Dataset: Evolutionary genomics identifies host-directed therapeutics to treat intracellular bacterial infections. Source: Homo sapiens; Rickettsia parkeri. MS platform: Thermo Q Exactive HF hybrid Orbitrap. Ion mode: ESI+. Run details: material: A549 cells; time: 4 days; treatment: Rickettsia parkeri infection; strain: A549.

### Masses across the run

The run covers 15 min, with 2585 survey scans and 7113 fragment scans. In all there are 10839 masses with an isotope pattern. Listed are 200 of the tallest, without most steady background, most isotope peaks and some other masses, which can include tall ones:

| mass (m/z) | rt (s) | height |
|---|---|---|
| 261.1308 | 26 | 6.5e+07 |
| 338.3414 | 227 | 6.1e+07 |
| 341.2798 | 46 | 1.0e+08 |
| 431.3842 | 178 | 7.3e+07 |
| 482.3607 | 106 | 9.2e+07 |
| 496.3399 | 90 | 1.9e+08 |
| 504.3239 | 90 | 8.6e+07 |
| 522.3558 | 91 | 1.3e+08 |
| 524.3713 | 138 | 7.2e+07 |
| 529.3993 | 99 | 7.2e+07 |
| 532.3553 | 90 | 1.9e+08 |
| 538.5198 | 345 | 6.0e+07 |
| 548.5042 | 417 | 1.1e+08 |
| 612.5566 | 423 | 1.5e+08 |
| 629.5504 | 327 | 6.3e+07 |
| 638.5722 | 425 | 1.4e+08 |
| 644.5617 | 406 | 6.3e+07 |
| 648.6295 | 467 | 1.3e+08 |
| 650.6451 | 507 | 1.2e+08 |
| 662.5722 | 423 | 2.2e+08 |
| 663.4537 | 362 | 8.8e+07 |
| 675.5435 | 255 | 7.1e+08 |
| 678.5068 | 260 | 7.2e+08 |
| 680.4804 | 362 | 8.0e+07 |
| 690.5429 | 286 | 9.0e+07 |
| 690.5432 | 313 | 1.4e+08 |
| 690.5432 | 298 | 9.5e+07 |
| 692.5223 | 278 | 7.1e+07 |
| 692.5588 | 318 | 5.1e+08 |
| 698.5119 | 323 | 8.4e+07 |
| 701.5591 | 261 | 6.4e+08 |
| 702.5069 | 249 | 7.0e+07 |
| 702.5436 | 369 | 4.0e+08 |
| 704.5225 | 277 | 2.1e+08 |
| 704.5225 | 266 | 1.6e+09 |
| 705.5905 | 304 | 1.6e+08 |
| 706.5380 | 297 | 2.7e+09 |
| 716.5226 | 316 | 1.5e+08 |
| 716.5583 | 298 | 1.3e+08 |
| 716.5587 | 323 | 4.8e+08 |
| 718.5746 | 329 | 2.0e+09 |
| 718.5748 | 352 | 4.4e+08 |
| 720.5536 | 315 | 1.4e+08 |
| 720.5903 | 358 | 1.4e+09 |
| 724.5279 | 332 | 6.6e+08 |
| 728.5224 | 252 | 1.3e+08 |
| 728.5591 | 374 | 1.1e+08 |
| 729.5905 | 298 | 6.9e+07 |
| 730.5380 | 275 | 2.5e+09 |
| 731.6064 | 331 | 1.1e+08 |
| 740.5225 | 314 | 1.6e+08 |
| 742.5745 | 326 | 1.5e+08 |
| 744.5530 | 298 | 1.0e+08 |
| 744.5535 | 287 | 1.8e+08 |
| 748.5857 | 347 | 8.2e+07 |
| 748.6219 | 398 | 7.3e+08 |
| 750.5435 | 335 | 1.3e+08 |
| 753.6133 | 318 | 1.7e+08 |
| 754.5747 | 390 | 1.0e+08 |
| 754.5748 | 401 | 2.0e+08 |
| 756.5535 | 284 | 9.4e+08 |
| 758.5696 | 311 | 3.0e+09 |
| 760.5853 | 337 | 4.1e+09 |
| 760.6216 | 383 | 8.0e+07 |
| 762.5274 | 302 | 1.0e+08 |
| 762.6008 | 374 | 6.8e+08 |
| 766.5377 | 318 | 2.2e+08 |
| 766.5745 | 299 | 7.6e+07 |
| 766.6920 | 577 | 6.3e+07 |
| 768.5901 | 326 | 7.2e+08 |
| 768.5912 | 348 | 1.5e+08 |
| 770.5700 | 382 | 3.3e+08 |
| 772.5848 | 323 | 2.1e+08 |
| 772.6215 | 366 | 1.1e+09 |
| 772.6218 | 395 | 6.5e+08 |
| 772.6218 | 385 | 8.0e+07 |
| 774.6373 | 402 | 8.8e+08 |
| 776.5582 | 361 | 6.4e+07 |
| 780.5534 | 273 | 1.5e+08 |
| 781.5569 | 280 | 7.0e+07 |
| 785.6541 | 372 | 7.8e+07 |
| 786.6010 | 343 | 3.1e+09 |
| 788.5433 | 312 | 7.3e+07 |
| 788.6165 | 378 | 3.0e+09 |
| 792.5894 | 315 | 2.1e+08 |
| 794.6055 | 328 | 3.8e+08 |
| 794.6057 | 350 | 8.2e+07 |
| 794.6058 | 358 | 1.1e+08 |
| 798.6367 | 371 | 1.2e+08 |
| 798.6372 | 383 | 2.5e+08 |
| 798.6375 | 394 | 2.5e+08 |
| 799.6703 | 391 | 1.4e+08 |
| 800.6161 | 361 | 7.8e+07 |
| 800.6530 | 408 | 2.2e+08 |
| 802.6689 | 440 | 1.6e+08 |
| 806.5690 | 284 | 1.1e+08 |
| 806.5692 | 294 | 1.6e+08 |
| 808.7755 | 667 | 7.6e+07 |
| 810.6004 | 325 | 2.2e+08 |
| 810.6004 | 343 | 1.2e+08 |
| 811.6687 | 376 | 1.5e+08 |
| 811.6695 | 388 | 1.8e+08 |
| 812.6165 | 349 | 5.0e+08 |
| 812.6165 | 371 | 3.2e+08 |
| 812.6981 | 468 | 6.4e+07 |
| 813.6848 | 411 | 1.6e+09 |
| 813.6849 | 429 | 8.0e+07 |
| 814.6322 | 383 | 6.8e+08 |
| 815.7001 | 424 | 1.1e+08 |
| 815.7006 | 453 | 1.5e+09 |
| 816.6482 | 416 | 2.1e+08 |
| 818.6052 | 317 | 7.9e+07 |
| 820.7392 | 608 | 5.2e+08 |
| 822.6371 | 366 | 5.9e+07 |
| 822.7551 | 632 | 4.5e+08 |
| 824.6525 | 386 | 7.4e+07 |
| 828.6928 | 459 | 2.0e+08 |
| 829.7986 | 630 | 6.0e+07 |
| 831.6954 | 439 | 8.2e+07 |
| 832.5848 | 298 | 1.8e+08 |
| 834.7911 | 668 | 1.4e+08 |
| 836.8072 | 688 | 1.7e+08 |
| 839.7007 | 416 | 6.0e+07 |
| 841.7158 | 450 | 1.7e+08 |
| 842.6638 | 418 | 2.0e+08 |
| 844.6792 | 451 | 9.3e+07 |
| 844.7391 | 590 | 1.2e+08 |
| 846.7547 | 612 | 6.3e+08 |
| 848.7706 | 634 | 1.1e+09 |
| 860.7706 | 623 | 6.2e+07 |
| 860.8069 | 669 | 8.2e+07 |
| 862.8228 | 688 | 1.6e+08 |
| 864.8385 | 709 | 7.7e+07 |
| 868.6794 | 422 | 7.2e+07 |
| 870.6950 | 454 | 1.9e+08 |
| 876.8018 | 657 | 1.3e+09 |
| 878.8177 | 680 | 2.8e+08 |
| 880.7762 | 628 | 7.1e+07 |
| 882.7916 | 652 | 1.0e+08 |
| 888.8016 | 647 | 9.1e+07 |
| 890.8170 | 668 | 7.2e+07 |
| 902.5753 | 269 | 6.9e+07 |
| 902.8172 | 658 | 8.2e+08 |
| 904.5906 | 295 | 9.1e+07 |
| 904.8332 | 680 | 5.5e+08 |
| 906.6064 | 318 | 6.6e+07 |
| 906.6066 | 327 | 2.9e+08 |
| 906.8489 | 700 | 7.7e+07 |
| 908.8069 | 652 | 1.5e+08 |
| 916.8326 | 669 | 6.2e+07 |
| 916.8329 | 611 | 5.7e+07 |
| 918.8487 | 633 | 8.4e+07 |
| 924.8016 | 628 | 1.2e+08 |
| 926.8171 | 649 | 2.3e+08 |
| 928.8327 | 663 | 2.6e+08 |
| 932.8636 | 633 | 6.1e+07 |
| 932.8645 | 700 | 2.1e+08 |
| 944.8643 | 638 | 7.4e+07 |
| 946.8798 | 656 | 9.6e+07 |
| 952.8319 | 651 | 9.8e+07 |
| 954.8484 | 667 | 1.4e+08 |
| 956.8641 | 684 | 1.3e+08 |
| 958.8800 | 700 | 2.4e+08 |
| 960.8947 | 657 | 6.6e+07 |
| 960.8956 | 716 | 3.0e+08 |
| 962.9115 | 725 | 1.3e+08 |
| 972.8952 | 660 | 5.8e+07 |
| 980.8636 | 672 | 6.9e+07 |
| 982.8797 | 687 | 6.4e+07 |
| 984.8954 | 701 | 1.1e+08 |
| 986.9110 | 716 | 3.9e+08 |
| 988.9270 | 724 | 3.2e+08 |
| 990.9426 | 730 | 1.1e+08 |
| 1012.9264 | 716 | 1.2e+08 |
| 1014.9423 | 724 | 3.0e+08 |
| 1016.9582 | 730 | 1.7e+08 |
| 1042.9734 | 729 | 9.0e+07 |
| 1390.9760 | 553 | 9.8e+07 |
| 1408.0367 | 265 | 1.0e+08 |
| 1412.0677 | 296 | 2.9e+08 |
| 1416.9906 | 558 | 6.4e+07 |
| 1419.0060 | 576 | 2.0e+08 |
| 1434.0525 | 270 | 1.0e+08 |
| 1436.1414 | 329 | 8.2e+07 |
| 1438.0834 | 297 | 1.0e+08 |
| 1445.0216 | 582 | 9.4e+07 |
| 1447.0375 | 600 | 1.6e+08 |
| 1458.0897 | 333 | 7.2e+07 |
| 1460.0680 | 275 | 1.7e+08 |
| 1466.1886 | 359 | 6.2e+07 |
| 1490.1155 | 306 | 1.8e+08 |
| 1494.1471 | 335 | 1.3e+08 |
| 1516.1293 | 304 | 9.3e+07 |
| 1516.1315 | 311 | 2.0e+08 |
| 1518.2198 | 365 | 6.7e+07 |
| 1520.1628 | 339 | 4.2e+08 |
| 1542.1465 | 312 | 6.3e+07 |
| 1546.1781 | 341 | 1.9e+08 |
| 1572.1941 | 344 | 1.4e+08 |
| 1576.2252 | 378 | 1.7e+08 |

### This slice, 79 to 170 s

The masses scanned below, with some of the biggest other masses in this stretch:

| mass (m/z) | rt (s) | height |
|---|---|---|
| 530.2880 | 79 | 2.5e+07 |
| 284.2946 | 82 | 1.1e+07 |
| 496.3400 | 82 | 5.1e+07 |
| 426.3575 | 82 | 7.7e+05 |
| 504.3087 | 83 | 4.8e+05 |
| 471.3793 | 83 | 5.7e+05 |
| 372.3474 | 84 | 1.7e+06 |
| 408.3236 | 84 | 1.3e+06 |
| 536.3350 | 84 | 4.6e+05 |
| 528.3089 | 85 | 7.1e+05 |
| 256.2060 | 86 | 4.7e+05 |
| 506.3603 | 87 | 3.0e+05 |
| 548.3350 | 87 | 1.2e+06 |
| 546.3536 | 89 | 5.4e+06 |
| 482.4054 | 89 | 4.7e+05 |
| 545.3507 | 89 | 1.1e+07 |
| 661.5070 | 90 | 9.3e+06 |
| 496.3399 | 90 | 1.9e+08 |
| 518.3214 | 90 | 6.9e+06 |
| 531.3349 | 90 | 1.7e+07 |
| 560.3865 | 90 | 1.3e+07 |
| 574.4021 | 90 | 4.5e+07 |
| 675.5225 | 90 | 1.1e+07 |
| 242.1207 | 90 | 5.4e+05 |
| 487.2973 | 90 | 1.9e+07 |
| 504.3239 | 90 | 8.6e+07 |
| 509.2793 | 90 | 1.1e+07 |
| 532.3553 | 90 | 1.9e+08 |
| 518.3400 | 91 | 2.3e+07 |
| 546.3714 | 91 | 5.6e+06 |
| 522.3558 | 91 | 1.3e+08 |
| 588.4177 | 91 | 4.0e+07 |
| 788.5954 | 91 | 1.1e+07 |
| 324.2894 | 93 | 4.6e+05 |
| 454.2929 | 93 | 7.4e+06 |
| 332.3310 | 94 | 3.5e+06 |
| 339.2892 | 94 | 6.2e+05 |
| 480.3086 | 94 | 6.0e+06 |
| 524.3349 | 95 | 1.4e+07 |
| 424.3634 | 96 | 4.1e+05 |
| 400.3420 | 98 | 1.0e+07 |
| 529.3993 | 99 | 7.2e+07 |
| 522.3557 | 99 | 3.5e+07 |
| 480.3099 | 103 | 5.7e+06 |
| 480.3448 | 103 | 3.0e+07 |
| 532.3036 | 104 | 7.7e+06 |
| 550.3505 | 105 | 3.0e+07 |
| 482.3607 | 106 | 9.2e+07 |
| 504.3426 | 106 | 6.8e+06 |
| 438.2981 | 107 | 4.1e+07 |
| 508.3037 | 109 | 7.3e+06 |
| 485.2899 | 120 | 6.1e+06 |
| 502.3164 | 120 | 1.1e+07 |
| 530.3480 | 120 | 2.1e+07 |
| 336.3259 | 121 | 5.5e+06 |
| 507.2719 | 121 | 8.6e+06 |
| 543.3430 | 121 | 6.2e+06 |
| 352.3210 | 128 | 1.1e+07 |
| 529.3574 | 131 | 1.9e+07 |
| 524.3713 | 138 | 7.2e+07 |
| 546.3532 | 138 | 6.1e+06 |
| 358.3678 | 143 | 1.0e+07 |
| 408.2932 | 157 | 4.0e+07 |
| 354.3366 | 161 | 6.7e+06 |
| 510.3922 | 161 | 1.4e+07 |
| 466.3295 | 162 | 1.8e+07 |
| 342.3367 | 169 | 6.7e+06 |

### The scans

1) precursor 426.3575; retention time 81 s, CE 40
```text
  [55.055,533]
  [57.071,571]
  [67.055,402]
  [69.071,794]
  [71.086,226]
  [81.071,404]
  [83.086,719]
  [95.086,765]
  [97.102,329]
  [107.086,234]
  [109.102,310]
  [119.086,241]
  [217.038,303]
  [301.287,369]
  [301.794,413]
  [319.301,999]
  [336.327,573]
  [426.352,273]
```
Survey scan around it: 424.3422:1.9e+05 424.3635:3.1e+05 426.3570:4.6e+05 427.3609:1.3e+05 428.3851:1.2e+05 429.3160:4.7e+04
The ion is C25H48NO4+. Confidence 0.99.
Peak formulas, by exact mass: m/z 319.301 C22H39O+ | m/z 119.086 C9H11+ | m/z 109.102 C8H13+ | m/z 107.086 C8H11+ | m/z 97.102 C7H13+ | m/z 95.086 C7H11+ | m/z 83.086 C6H11+ | m/z 81.071 C6H9+ | m/z 71.086 C5H11+ | m/z 69.071 C5H9+ | m/z 67.055 C5H7+ | m/z 57.071 C4H9+ | m/z 55.055 C4H7+

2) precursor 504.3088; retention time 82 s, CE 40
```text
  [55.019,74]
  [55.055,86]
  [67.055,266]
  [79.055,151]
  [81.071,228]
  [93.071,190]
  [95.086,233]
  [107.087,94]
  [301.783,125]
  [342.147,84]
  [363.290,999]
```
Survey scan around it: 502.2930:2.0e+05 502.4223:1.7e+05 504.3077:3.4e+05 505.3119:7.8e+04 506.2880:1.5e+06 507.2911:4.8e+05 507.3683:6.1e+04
Level 3: LPE 20:3 | C25H46NO7P | [M+H]+.
Peak formulas, by exact mass: m/z 363.290 C23H39O3+ | m/z 107.087 C8H11+ | m/z 95.086 C7H11+ | m/z 93.071 C7H9+ | m/z 81.071 C6H9+ | m/z 79.055 C6H7+ | m/z 67.055 C5H7+ | m/z 55.055 C4H7+

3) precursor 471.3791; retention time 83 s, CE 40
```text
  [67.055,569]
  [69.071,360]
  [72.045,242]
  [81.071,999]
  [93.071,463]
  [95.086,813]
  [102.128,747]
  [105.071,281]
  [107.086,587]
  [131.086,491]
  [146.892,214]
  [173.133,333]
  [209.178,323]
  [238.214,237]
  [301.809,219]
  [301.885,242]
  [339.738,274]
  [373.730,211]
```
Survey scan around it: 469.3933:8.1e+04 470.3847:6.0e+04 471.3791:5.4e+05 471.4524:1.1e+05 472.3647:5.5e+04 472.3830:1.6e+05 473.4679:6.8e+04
Ion C26H51N2O5+; neutral C26H50N2O5, RDBE 3; structure open.
Peak formulas, by exact mass: m/z 173.133 C13H17+ | m/z 131.086 C10H11+ | m/z 107.086 C8H11+ | m/z 105.071 C8H9+ | m/z 102.128 C6H16N+ | m/z 95.086 C7H11+ | m/z 93.071 C7H9+ | m/z 81.071 C6H9+ | m/z 72.045 C3H6NO+ | m/z 69.071 C5H9+ | m/z 67.055 C5H7+

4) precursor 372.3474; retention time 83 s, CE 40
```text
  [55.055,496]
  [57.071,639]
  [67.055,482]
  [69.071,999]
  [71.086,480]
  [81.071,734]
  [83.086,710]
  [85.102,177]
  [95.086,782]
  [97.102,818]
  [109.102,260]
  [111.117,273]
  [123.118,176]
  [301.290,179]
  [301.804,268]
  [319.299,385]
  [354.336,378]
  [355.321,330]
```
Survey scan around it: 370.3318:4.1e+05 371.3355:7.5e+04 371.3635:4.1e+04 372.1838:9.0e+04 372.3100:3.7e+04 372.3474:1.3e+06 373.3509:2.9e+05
The ion is C22H46NO3+. Confidence 0.99.
Peak formulas, by exact mass: m/z 301.290 C22H37+ | m/z 123.118 C9H15+ | m/z 111.117 C8H15+ | m/z 109.102 C8H13+ | m/z 97.102 C7H13+ | m/z 95.086 C7H11+ | m/z 85.102 C6H13+ | m/z 83.086 C6H11+ | m/z 81.071 C6H9+ | m/z 71.086 C5H11+ | m/z 69.071 C5H9+ | m/z 67.055 C5H7+ | m/z 57.071 C4H9+ | m/z 55.055 C4H7+

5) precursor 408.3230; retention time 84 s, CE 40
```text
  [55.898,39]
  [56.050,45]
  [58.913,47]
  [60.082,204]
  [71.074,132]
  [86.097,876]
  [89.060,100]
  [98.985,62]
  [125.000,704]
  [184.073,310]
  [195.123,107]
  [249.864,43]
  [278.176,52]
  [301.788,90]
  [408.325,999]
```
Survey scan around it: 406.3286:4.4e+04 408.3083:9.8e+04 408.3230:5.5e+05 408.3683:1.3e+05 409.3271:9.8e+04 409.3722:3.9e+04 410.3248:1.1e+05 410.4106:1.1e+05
[M]+ of Miltefosine (C21H47NO4P); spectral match. CCCCCCCCCCCCCCCCOP(=O)(O)OCC[N+](C)(C)C Chain isomers are possible.
Peak formulas, by exact mass: m/z 408.325 C21H47NO4P+ (precursor) | m/z 125.000 C2H6O4P+ | m/z 98.985 H4O4P+ | m/z 86.097 C5H12N+ | m/z 60.082 C3H10N+ | m/z 56.050 C3H6N+

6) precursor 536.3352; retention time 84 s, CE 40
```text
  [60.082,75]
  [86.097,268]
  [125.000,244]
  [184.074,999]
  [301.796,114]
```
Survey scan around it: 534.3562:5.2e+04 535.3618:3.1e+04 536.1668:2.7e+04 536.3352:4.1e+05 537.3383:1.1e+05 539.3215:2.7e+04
Ion C26H51NO8P+, likely [M+H]+ of C26H50NO8P; structure open. Confidence 0.87.
Peak formulas, by exact mass: m/z 184.074 C5H15NO4P+ | m/z 125.000 C2H6O4P+ | m/z 86.097 C5H12N+ | m/z 60.082 C3H10N+

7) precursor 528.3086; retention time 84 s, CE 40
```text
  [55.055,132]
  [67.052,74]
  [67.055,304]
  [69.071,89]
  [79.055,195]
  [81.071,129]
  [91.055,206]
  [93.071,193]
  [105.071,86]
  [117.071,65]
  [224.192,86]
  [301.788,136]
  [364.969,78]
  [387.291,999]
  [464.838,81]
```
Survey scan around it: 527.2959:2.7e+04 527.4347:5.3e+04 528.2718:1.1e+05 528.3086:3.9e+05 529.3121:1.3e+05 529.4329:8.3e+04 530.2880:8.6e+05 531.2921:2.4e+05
lysophosphatidylethanolamine; LPE 22:5; C27H46NO7P; [M+H]+.
Peak formulas, by exact mass: m/z 387.291 C25H39O3+ | m/z 117.071 C9H9+ | m/z 105.071 C8H9+ | m/z 93.071 C7H9+ | m/z 91.055 C7H7+ | m/z 81.071 C6H9+ | m/z 79.055 C6H7+ | m/z 69.071 C5H9+ | m/z 67.055 C5H7+ | m/z 55.055 C4H7+

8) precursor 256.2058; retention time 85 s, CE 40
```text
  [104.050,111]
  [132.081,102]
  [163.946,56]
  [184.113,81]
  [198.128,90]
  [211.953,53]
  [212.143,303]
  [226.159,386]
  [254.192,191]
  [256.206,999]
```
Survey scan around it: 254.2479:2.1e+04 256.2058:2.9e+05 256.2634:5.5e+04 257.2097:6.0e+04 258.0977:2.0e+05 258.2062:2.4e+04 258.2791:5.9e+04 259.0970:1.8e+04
Ion C18H26N+, likely [M+H]+ of C18H25N; structure open. Confidence 0.85.
Possible structures for C18H25N [M+H]+ (probability): 3,5-diethyl-1-phenyl-2-propyl-2H-pyridine, CCCC1C(CC)=CC(CC)=CN1c1ccccc1, p=38% | 2,3,4-tripropylquinoline, CCCc1nc2ccccc2c(CCC)c1CCC, p=3% | something else, p=59%
Peak formulas, by exact mass: m/z 256.206 C18H26N+ (precursor) | m/z 226.159 C16H20N+ (loss of C2H6) | m/z 198.128 C14H16N+ (loss of C4H10) | m/z 184.113 C13H14N+ (loss of C5H12) | m/z 132.081 C9H10N+ | m/z 104.050 C7H6N+

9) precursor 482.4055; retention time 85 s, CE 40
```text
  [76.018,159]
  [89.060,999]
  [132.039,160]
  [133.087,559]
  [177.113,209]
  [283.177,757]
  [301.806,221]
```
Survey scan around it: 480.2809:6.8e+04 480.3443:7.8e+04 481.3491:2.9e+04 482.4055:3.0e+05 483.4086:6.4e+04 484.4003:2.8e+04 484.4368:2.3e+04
Ion C25H56NO7+, likely [M+NH4]+ of C25H52O7; structure open. Confidence 0.91.
Possible structures for C25H52O7 [M+NH4]+ (probability): CCCCCCCCCCCCCOCCOCCOCCOCCOCCOCCO, p=28% | CCCCCCCCCCCC(C)OCCOCCOCCOCCOCCOCCO (in silico), p=6% | something else, p=66%
Peak formulas, by exact mass: m/z 283.177 C12H27O7+

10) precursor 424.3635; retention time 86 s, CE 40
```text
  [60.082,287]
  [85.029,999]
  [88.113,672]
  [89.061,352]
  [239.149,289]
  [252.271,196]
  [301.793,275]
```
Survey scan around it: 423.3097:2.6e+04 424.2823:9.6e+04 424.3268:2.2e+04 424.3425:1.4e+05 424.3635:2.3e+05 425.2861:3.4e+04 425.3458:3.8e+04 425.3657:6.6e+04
The ion is C22H50NO6+. Confidence 0.92.
Peak formulas, by exact mass: m/z 85.029 C4H5O2+

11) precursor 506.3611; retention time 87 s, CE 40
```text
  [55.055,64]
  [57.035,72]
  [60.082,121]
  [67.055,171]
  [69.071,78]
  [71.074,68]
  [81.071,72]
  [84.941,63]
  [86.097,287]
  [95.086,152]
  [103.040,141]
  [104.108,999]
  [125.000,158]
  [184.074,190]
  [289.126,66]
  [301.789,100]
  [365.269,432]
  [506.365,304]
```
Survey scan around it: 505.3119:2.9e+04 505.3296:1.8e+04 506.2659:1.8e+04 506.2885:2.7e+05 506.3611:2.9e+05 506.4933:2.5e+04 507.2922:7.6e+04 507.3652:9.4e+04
Probably LPC O-18:2, C26H52NO6P, as [M+H]+. Confidence 0.72. The spectrum may be mixed.
Peak formulas, by exact mass: m/z 506.365 C26H53NO6P+ (precursor) | m/z 184.074 C5H15NO4P+ | m/z 125.000 C2H6O4P+ | m/z 104.108 C5H14NO+ | m/z 103.040 C4H7O3+ | m/z 95.086 C7H11+ | m/z 86.097 C5H12N+ | m/z 81.071 C6H9+ | m/z 69.071 C5H9+ | m/z 67.055 C5H7+ | m/z 60.082 C3H10N+ | m/z 57.035 C3H5O+ | m/z 55.055 C4H7+

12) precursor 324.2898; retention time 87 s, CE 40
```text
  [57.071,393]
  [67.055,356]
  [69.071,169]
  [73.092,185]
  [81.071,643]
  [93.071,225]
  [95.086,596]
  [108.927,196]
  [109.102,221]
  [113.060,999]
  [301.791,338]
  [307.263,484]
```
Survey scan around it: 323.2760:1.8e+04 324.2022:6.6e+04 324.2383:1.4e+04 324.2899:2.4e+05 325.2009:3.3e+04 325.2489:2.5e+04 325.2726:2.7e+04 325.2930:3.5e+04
The ion is C20H38NO2+. Confidence 0.99.
Peak formulas, by exact mass: m/z 113.060 C6H9O2+ | m/z 109.102 C8H13+ | m/z 95.086 C7H11+ | m/z 93.071 C7H9+ | m/z 81.071 C6H9+ | m/z 69.071 C5H9+ | m/z 67.055 C5H7+ | m/z 57.071 C4H9+

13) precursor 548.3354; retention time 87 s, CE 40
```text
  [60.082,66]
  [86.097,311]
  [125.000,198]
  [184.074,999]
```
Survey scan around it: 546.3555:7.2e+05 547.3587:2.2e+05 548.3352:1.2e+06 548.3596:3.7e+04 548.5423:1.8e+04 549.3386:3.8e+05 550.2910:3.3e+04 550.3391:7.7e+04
The ion is C27H51NO8P+. Confidence 0.94.
Peak formulas, by exact mass: m/z 184.074 C5H15NO4P+ | m/z 125.000 C2H6O4P+ | m/z 86.097 C5H12N+ | m/z 60.082 C3H10N+

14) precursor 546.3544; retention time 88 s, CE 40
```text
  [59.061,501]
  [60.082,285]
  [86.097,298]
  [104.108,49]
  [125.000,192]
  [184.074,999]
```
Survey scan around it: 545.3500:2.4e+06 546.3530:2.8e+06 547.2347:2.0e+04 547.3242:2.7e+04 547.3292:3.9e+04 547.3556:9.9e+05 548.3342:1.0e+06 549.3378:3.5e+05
[M+H]+ of LPC 20:3, C28H52NO7P (rule-based lipid annotation).
Peak formulas, by exact mass: m/z 184.074 C5H15NO4P+ | m/z 125.000 C2H6O4P+ | m/z 104.108 C5H14NO+ | m/z 86.097 C5H12N+ | m/z 60.082 C3H10N+

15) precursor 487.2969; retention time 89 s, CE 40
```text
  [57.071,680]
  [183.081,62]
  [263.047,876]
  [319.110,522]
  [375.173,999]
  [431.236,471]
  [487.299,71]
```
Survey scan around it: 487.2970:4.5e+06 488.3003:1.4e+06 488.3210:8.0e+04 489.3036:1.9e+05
The ion is C29H44O4P+.

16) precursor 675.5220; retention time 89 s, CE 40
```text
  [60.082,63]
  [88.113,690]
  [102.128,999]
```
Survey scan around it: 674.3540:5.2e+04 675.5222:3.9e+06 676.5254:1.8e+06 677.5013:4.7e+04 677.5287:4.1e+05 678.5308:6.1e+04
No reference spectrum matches. No formula scored well. Small ions: 102.128 C6H16N+, 88.113 C5H14N+.

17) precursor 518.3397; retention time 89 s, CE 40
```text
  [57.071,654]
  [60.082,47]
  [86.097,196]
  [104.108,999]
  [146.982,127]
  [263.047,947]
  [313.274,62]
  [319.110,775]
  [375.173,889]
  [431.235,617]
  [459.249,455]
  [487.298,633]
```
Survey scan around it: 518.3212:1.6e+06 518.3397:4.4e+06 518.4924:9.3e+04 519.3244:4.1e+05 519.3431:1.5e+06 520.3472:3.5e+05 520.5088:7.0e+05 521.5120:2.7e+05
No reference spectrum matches. No formula scored well. Small ions: 104.108 C5H14NO+, 86.097 C5H12N+. Commonly read as 104.108 (choline), 86.097 (leucine or isoleucine immonium), though other structures fit.

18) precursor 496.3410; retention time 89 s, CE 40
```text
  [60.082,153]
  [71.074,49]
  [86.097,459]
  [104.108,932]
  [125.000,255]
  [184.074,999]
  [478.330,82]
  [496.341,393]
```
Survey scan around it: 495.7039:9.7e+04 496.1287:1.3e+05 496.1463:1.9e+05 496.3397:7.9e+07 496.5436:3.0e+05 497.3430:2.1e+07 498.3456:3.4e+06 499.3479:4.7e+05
Fragments are those of a lysophosphatidylcholine. Mass fits LPC 16:0, C24H50NO7P, as [M+H]+.
Peak formulas, by exact mass: m/z 496.341 C24H51NO7P+ (precursor) | m/z 184.074 C5H15NO4P+ | m/z 125.000 C2H6O4P+ | m/z 104.108 C5H14NO+ | m/z 86.097 C5H12N+ | m/z 60.082 C3H10N+

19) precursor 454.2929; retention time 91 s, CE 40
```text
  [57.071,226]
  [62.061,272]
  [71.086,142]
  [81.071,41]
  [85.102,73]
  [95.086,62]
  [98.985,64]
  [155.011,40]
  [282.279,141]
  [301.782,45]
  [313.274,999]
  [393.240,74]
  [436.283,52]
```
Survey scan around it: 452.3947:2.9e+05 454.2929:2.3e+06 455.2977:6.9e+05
LPE 16:0, C21H44NO7P, [M+H]+; lysophosphatidylethanolamine by its class-specific fragments.
Peak formulas, by exact mass: m/z 155.011 C3H8O5P+ | m/z 98.985 H4O4P+ | m/z 95.086 C7H11+ | m/z 85.102 C6H13+ | m/z 81.071 C6H9+ | m/z 71.086 C5H11+ | m/z 62.061 C2H8NO+ | m/z 57.071 C4H9+

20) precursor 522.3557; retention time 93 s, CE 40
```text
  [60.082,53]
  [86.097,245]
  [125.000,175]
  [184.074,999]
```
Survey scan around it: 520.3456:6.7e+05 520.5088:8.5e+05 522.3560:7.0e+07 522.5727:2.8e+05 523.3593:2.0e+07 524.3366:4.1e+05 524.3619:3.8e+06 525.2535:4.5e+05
Level 3: LPC 18:1 | C26H52NO7P | [M+H]+.
Peak formulas, by exact mass: m/z 184.074 C5H15NO4P+ | m/z 125.000 C2H6O4P+ | m/z 86.097 C5H12N+ | m/z 60.082 C3H10N+

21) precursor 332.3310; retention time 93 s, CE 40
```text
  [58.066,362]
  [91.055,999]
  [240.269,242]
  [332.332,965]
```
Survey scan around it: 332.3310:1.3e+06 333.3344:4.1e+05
Benzyl-dimethyl-tetradecylammonium, CCCCCCCCCCCCCC[N+](C)(C)Cc1ccccc1 or a close isomer (C23H42N, [M]+). Confidence 0.96.
Peak formulas, by exact mass: m/z 332.332 C23H42N+ (precursor) | m/z 91.055 C7H7+ | m/z 58.066 C3H8N+

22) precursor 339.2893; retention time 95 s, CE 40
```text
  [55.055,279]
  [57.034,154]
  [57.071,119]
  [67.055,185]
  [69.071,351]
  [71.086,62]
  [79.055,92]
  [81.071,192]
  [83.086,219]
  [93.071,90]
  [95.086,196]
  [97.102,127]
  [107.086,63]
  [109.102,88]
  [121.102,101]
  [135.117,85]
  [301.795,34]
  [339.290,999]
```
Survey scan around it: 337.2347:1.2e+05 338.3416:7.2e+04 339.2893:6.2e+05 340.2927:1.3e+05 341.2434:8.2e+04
The ion is C21H39O3+. Confidence 1.00.
Peak formulas, by exact mass: m/z 339.290 C21H39O3+ (precursor) | m/z 135.117 C10H15+ | m/z 121.102 C9H13+ | m/z 109.102 C8H13+ | m/z 107.086 C8H11+ | m/z 97.102 C7H13+ | m/z 95.086 C7H11+ | m/z 93.071 C7H9+ | m/z 83.086 C6H11+ | m/z 81.071 C6H9+ | m/z 79.055 C6H7+ | m/z 71.086 C5H11+ | m/z 69.071 C5H9+ | m/z 67.055 C5H7+ | m/z 57.071 C4H9+ | m/z 57.034 C3H5O+ | m/z 55.055 C4H7+

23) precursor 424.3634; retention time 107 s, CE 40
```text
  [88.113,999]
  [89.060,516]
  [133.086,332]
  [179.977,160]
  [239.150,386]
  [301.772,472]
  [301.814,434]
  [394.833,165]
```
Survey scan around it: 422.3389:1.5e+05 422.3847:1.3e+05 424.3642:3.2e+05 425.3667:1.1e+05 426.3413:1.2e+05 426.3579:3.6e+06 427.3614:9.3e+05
The ion is C22H50NO6+. A better scan would help confirm this. Confidence 0.97.
Peak formulas, by exact mass: m/z 239.150 C10H23O6+

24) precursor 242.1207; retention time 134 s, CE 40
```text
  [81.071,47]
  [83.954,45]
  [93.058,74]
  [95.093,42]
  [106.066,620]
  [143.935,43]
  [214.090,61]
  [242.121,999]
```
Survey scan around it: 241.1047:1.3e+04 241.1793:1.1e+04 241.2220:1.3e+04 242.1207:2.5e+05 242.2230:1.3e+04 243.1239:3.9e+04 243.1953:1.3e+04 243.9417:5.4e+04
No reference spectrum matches. Tentative formulas, best first: C12H20NO2S+, score 0.31. Small ions: 106.066 C7H8N+, 81.071 C6H9+.

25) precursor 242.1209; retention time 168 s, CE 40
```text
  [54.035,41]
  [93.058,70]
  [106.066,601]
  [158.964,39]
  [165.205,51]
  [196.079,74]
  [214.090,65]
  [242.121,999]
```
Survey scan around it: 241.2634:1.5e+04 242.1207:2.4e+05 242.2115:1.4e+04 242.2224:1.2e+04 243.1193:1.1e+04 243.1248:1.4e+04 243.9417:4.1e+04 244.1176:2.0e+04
Ion C12H20NO2S+, likely [M+H]+ of C12H19NO2S; structure open. A better scan would help confirm this. Confidence 0.73.
Peak formulas, by exact mass: m/z 242.121 C12H20NO2S+ (precursor) | m/z 214.090 C10H16NO2S+ (loss of C2H4) | m/z 196.079 C10H14NOS+ (loss of C2H6O) | m/z 106.066 C7H8N+ | m/z 93.058 C6H7N+•

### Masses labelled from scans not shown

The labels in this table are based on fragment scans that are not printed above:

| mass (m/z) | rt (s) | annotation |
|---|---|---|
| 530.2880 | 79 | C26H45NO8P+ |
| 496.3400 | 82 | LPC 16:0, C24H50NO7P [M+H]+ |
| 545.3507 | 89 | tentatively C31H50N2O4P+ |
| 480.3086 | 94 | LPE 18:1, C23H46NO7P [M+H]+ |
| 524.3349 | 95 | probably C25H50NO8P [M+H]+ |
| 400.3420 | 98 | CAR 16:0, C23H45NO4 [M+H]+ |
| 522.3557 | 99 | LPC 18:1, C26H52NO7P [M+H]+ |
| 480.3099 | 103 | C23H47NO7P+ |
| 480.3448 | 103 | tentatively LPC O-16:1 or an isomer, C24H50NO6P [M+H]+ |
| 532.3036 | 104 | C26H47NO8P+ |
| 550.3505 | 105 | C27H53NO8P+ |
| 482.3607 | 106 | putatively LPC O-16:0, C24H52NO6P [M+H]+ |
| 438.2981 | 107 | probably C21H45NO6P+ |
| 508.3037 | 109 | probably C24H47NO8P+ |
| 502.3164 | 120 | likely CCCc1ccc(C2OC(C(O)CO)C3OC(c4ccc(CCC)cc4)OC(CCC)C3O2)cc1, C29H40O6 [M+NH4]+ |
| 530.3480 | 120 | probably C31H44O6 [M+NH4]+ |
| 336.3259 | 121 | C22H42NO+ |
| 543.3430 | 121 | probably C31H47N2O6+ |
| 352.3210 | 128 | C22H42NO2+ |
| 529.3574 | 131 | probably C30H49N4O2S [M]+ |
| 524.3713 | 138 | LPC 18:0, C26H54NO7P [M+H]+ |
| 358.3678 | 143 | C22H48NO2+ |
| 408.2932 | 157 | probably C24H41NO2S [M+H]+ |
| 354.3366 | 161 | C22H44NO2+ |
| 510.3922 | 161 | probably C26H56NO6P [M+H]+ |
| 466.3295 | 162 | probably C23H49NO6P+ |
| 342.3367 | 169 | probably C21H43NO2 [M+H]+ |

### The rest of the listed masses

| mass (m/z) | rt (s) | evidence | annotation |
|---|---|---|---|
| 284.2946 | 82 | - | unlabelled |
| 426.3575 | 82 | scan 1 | C25H48NO4+ |
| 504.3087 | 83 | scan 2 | LPE 20:3, C25H46NO7P [M+H]+ |
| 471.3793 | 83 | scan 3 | C26H51N2O5+ |
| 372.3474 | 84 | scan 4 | C22H46NO3+ |
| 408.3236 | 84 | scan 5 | putatively Miltefosine or an isomer, C21H47NO4P [M]+ |
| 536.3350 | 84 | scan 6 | probably C26H50NO8P [M+H]+ |
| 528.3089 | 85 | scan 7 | LPE 22:5, C27H46NO7P [M+H]+ |
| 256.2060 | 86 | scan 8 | probably C18H25N [M+H]+ |
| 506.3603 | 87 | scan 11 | likely LPC O-18:2, C26H52NO6P [M+H]+ (the spectrum may be mixed) |
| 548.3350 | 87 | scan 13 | C27H51NO8P+ |
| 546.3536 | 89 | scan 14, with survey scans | probably an isotope peak of 545.3507, and not the ion that its scan alone suggests |
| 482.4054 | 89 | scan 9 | probably C25H52O7 [M+NH4]+ |
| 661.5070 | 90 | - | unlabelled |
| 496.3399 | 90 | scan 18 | LPC 16:0, C24H50NO7P [M+H]+ |
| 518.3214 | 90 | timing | probably [M+Na]+ of the molecule that gives 496.3399 (LPC 16:0) |
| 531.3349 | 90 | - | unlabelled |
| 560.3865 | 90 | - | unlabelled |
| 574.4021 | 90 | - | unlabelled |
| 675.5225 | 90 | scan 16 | unlabelled |
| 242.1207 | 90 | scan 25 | probably C12H19NO2S [M+H]+ |
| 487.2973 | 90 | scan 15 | probably C29H44O4P+, which with 509.2793 and 504.3239 fits [M+H]+ of C29H43O4P |
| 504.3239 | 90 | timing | probably [M+NH4]+ of the molecule that gives 487.2973 (C29H43O4P) |
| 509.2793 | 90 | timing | probably [M+Na]+ of the molecule that gives 487.2973 (C29H43O4P) |
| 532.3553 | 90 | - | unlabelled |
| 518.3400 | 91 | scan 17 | unlabelled |
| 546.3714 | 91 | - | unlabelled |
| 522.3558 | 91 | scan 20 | LPC 18:1, C26H52NO7P [M+H]+ |
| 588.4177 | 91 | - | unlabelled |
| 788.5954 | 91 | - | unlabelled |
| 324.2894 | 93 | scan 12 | C20H38NO2+ |
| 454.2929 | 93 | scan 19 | LPE 16:0, C21H44NO7P [M+H]+ |
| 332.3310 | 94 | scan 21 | Benzyl-dimethyl-tetradecylammonium or an isomer, C23H42N [M]+, usually a lab contaminant |
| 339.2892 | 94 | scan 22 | C21H39O3+ |
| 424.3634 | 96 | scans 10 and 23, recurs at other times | C22H50NO6+ (perhaps background, or a peak's tail) |
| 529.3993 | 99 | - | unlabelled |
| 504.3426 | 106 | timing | probably [M+Na]+ of the molecule that gives 482.3607 (putatively LPC O-16:0) |
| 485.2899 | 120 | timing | probably [M+H]+ of the molecule that gives 502.3164 (C29H40O6) |
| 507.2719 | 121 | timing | probably [M+Na]+ of the molecule that gives 502.3164 (C29H40O6) |
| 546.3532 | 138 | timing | probably [M+Na]+ of the molecule that gives 524.3713 (LPC 18:0) |

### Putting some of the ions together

- At 90 s, 2 masses probably come from one molecule, LPC 16:0 (C24H50NO7P): 496.3399 [M+H]+ and 518.3214 [M+Na]+.
- At 90 s, 3 masses probably come from one molecule, C29H43O4P: 487.2973 [M+H]+, 509.2793 [M+Na]+ and 504.3239 [M+NH4]+.
- At 106 s, 2 masses probably come from one molecule, putatively LPC O-16:0 (C24H52NO6P): 482.3607 [M+H]+ and 504.3426 [M+Na]+.
- At 120 s, 3 masses probably come from one molecule, likely CCCc1ccc(C2OC(C(O)CO)C3OC(c4ccc(CCC)cc4)OC(CCC)C3O2)cc1 (C29H40O6): 502.3164 [M+NH4]+, 485.2899 [M+H]+ and 507.2719 [M+Na]+.
- At 138 s, 2 masses probably come from one molecule, LPC 18:0 (C26H54NO7P): 524.3713 [M+H]+ and 546.3532 [M+Na]+.